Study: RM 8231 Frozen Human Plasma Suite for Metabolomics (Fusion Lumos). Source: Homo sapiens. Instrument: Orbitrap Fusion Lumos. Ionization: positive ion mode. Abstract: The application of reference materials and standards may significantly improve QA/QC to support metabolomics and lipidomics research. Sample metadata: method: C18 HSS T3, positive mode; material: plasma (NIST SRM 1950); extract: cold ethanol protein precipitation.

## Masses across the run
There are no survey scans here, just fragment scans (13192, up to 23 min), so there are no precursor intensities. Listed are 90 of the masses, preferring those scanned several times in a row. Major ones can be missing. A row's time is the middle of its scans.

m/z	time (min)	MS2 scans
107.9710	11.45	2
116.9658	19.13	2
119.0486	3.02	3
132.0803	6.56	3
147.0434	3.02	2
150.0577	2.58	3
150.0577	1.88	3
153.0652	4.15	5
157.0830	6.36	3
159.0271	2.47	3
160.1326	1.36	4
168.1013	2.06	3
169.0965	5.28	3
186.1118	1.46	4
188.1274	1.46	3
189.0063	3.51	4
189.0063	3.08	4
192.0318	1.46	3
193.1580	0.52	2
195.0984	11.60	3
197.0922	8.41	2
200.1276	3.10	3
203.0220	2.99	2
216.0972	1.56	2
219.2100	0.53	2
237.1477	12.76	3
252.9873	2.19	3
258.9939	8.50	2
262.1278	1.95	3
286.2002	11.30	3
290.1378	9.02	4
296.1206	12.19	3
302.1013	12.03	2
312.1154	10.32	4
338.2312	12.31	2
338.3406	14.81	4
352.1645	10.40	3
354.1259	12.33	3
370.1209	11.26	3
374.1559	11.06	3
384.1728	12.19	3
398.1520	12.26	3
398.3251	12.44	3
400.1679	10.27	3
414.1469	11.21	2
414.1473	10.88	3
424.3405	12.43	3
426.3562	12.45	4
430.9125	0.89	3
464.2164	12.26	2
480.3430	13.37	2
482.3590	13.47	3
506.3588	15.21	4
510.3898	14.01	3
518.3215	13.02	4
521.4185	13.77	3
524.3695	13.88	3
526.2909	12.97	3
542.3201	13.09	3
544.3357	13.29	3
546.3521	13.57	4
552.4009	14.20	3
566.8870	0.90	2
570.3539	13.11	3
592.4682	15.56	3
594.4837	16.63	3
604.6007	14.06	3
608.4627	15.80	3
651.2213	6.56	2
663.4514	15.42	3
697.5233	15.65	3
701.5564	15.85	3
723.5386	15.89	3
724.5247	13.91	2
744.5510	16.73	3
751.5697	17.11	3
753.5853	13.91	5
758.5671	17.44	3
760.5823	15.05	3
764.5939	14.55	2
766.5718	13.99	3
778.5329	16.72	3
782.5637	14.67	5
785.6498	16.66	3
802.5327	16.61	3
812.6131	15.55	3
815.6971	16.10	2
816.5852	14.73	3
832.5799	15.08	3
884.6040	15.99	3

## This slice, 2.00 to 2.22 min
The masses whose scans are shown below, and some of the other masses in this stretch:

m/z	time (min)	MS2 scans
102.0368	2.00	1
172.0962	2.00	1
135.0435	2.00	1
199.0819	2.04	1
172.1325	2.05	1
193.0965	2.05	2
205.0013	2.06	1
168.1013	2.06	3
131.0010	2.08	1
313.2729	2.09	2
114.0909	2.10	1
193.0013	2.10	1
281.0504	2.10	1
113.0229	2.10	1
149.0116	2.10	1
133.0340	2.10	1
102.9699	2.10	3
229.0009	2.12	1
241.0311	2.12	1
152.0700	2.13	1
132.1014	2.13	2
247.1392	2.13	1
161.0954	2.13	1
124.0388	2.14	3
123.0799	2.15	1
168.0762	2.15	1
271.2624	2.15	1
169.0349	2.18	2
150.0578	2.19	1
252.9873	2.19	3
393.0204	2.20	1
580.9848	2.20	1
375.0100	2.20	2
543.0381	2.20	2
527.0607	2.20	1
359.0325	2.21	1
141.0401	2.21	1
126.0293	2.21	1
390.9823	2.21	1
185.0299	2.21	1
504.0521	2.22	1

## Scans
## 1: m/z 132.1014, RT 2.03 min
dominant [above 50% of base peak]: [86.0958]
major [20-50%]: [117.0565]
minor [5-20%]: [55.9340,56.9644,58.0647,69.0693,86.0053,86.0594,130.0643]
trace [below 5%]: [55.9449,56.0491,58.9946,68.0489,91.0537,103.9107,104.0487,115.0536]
Tentatively Isoleucine, CCC(C)C(N)C(=O)O or a related isomer (C6H13NO2, [M+H]+).
Peak assignments: m/z 58.0647 C3H8N+ (C3H6O2 lost) | m/z 69.0693 C5H9+ (CH5NO2 lost) | m/z 86.0594 C4H8NO+ (C2H6O lost) | m/z 86.0958 C5H12N+ (CH2O2 lost)

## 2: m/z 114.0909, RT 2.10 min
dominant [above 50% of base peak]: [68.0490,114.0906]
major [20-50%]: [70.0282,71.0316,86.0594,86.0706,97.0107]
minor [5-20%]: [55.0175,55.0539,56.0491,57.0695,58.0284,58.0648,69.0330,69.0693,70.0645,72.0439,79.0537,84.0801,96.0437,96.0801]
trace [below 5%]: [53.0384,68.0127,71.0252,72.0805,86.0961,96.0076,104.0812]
C6H12NO+; most likely C6H11NO as [M+H]+. No structure assigned.
Possible structures for C6H11NO [M+H]+ (probability): Caprolactam, OC1=NCCCCC1: 0.32 | 2-imino-4-methylpentanal, CC(C)CC(=N)C=O: 0.05 | 2-iminohexanal, CCCCC(=N)C=O: 0.05 | not listed: 0.58
Peak assignments: m/z 55.0175 C3H3O+ (C3H9N lost) | m/z 55.0539 C4H7+ (C2H5NO lost) | m/z 56.0491 C3H6N+ (C3H6O lost) | m/z 57.0695 C4H9+ (C2H3NO lost) | m/z 58.0284 C2H4NO+ (C4H8 lost) | m/z 58.0648 C3H8N+ (C3H4O lost) | m/z 68.0490 C4H6N+ (C2H6O lost) | m/z 69.0330 C4H5O+ (C2H7N lost) | m/z 69.0693 C5H9+ (CH3NO lost) | m/z 70.0282 C3H4NO+ (C3H8 lost) | m/z 70.0645 C4H8N+ (C2H4O lost) | m/z 72.0439 C3H6NO+ (C3H6 lost) | m/z 72.0805 C4H10N+ (C2H2O lost) | m/z 79.0537 C6H7+ (H2O + NH3 lost) | m/z 84.0801 C5H10N+ (CH2O lost) | m/z 86.0594 C4H8NO+ (C2H4 lost) | m/z 96.0801 C6H10N+ (H2O lost) | m/z 114.0906 C6H12NO+ precursor

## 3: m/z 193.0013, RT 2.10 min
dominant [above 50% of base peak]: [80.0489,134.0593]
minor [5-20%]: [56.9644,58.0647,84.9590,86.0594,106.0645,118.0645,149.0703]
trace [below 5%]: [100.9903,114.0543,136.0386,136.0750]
Reads as calcium adduct ion (CaC4H9O6+). This scan alone may not settle the call.

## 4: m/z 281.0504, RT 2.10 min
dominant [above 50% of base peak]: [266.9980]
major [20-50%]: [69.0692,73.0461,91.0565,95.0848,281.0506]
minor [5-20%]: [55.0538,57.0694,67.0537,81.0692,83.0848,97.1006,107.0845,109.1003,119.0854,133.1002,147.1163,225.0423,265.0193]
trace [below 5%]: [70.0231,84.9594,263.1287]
Likely siloxane background ion.

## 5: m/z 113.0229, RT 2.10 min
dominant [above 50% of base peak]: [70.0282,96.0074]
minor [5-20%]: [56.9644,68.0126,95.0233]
Ion formula probably C5H5O3+. Much of the strong signal is not assigned to this ion.

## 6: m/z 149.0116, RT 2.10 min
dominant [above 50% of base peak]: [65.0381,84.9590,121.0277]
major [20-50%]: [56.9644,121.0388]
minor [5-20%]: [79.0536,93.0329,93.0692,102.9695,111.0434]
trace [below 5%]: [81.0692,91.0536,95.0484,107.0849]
Mass differences fit C2H6O to 102.9695.

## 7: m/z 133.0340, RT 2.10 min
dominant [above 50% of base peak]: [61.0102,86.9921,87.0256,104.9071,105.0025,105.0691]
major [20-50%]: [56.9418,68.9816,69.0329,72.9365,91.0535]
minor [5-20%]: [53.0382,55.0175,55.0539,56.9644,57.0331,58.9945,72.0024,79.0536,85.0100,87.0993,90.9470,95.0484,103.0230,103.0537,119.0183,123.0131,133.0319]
Reads as magnesium adduct ion (MgC3H9O4+).

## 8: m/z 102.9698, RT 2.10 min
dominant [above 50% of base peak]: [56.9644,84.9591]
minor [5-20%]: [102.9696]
Reads as calcium adduct ion (CaCH3O3+).

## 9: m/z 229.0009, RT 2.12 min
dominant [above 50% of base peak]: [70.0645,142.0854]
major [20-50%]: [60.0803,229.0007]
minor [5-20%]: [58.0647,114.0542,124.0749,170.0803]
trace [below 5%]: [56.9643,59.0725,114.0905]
No confident match or formula.

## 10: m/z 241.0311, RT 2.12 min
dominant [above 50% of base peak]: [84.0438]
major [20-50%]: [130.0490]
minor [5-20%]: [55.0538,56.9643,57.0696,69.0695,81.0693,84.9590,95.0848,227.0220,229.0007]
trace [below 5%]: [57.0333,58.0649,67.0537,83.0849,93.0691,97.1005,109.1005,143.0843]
Low-mass fragments fit 57.0696 C4H9+, 55.0538 C4H7+.

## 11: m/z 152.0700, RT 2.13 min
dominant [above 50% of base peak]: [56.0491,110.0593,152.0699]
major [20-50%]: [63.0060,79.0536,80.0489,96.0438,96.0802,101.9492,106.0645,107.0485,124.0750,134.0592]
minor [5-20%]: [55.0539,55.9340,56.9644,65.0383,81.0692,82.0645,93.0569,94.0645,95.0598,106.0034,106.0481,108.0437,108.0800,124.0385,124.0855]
Ion formula C8H10NO2+; adduct and structure open.
Peak assignments: m/z 55.0539 C4H7+ (C4H3NO2 lost) | m/z 56.0491 C3H6N+ (C5H4O2 lost) | m/z 65.0383 C5H5+ (C3H5NO2 lost) | m/z 79.0536 C6H7+ (C2H3NO2 lost) | m/z 80.0489 C5H6N+ (C3H4O2 lost) | m/z 81.0692 C6H9+ (C2HNO2 lost) | m/z 82.0645 C5H8N+ (C3H2O2 lost) | m/z 93.0569 C6H7N+• | m/z 94.0645 C6H8N+ (C2H2O2 lost) | m/z 96.0438 C5H6NO+ (C3H4O lost) | m/z 96.0802 C6H10N+ (C2O2 lost) | m/z 106.0645 C7H8N+ (CH2O2 lost) | m/z 107.0485 C7H7O+ (CH3NO lost) | m/z 108.0437 C6H6NO+ (C2H4O lost) | m/z 108.0800 C7H10N+ (CO2 lost) | m/z 110.0593 C6H8NO+ (C2H2O lost) | m/z 124.0385 C6H6NO2+ (C2H4 lost) | m/z 124.0750 C7H10NO+ (CO lost) | m/z 134.0592 C8H8NO+ (H2O lost) | m/z 152.0699 C8H10NO2+ precursor

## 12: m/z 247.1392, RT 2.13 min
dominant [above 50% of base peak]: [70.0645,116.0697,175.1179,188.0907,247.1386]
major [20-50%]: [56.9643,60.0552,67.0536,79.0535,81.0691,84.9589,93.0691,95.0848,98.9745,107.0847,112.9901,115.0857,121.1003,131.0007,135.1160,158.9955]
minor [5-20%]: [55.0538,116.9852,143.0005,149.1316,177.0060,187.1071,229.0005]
C9H19N4O4+; most likely C9H18N4O4 as [M+H]+. No structure assigned. Likely class: Carboxylic acids and derivatives.
Possible structures for C9H18N4O4 [M+H]+ (probability): CC(O)C(=O)NC(CCCNC(=N)N)C(=O)O (in silico): 0.17 | not listed: 0.83
Peak assignments: m/z 55.0538 C4H7+ | m/z 67.0536 C5H7+ | m/z 70.0645 C4H8N+ | m/z 79.0535 C6H7+ | m/z 81.0691 C6H9+ | m/z 93.0691 C7H9+ | m/z 95.0848 C7H11+ | m/z 115.0857 C5H11N2O+ | m/z 116.0697 C5H10NO2+ | m/z 175.1179 C6H15N4O2+ (C3H4O2 lost) | m/z 187.1071 C8H15N2O3+ (CH4N2O lost) | m/z 188.0907 C8H14NO4+ (CH5N3 lost) | m/z 247.1386 C9H19N4O4+ precursor

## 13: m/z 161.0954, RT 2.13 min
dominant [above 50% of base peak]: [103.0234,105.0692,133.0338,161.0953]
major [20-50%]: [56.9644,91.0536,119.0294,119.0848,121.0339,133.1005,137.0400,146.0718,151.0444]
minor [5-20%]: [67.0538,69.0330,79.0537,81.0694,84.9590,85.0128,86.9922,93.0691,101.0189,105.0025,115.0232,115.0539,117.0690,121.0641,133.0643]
Ion formula C11H13O+; adduct and structure open.

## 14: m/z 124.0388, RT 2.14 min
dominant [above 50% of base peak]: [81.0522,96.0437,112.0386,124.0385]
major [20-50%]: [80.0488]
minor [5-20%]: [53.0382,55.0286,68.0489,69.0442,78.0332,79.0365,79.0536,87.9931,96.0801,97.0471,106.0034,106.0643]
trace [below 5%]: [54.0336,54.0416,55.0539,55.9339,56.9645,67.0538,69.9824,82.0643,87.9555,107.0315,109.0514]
C6H6NO2+; most likely C6H5NO2 as [M+H]+. No structure assigned.
Peak assignments: m/z 53.0382 C4H5+ (C2HNO2 lost) | m/z 68.0489 C4H6N+ (C2O2 lost) | m/z 78.0332 C5H4N+ (CH2O2 lost) | m/z 80.0488 C5H6N+ (CO2 lost) | m/z 96.0437 C5H6NO+ (CO lost) | m/z 124.0385 C6H6NO2+ precursor

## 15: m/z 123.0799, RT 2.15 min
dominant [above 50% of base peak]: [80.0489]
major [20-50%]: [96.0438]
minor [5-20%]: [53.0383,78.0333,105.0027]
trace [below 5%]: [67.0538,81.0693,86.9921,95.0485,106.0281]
Ion formula probably C8H11O+. Another ion of the same compound would help confirm this. Much of the strong signal is not assigned to this ion.

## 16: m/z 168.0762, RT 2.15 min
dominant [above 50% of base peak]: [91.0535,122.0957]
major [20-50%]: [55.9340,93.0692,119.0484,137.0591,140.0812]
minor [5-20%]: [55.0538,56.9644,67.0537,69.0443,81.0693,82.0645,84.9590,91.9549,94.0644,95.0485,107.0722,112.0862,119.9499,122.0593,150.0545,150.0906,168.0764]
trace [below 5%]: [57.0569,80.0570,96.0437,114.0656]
Ion formula probably C7H10N3O2+. This scan alone may not settle the call.

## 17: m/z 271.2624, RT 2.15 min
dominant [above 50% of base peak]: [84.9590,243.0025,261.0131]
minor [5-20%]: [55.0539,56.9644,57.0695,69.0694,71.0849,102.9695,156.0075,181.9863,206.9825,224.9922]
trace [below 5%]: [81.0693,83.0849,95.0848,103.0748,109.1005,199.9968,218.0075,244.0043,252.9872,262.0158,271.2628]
Ion formula probably C17H35O2+. The call may need more than this one scan. Much of the strong signal is not assigned to this ion.

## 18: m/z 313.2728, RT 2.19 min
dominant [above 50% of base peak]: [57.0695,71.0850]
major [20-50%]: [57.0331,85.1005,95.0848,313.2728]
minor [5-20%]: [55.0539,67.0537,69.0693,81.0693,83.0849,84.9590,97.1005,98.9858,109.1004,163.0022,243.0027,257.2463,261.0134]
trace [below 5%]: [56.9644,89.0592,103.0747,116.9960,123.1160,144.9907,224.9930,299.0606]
Lipid MG 16:0 (C19H38O4, [M+H-H2O]+); chains and positions are not fixed.
Peak assignments: m/z 55.0539 C4H7+ | m/z 57.0331 C3H5O+ | m/z 57.0695 C4H9+ | m/z 67.0537 C5H7+ | m/z 69.0693 C5H9+ | m/z 71.0850 C5H11+ | m/z 81.0693 C6H9+ | m/z 83.0849 C6H11+ | m/z 85.1005 C6H13+ | m/z 95.0848 C7H11+ | m/z 97.1005 C7H13+ | m/z 109.1004 C8H13+ | m/z 123.1160 C9H15+ | m/z 257.2463 C16H33O2+ (C3H4O lost) | m/z 313.2728 C19H37O3+ precursor

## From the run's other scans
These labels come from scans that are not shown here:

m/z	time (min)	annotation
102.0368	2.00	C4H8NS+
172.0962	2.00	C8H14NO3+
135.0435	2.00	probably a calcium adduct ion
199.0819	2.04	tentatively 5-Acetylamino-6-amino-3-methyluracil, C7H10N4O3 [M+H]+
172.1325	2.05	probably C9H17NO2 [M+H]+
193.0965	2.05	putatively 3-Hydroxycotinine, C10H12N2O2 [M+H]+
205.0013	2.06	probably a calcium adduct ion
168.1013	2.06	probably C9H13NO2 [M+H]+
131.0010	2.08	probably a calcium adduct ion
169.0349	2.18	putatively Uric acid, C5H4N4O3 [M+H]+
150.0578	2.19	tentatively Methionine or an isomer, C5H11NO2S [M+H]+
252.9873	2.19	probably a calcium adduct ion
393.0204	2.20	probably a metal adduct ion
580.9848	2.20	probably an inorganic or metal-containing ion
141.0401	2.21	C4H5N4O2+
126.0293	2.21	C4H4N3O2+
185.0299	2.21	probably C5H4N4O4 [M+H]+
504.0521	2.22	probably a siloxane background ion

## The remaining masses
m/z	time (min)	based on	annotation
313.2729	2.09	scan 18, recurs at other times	MG 16:0, C19H38O4 [M+H-H2O]+ (perhaps background, or a peak's tail)
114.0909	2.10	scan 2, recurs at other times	probably C6H11NO [M+H]+ (perhaps background, or a peak's tail)
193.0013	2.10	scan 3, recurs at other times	probably a calcium adduct ion (perhaps background, or a peak's tail)
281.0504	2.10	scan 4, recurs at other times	probably a siloxane background ion (perhaps background, or a peak's tail)
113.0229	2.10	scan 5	tentatively C5H5O3+ (the spectrum may be mixed)
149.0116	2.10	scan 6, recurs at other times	unassigned (perhaps background, or a peak's tail)
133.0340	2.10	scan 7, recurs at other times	probably a magnesium adduct ion (perhaps background, or a peak's tail)
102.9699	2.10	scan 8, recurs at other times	probably a calcium adduct ion (perhaps background, or a peak's tail)
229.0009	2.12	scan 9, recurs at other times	unassigned (perhaps background, or a peak's tail)
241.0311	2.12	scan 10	unassigned
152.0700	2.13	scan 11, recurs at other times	C8H10NO2+ (perhaps background, or a peak's tail)
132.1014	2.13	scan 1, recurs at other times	tentatively Isoleucine or an isomer, C6H13NO2 [M+H]+ (perhaps background, or a peak's tail)
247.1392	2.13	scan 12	probably C9H18N4O4 [M+H]+
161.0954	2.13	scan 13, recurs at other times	probably C11H13O+ (perhaps background, or a peak's tail)
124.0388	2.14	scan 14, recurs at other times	probably C6H5NO2 [M+H]+ (perhaps background, or a peak's tail)
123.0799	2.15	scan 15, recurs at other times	tentatively C8H11O+ (the spectrum may be mixed) (perhaps background, or a peak's tail)
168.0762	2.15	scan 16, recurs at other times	tentatively C7H10N3O2+ (perhaps background, or a peak's tail)
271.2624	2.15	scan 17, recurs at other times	tentatively C17H35O2+ (the spectrum may be mixed) (perhaps background, or a peak's tail)
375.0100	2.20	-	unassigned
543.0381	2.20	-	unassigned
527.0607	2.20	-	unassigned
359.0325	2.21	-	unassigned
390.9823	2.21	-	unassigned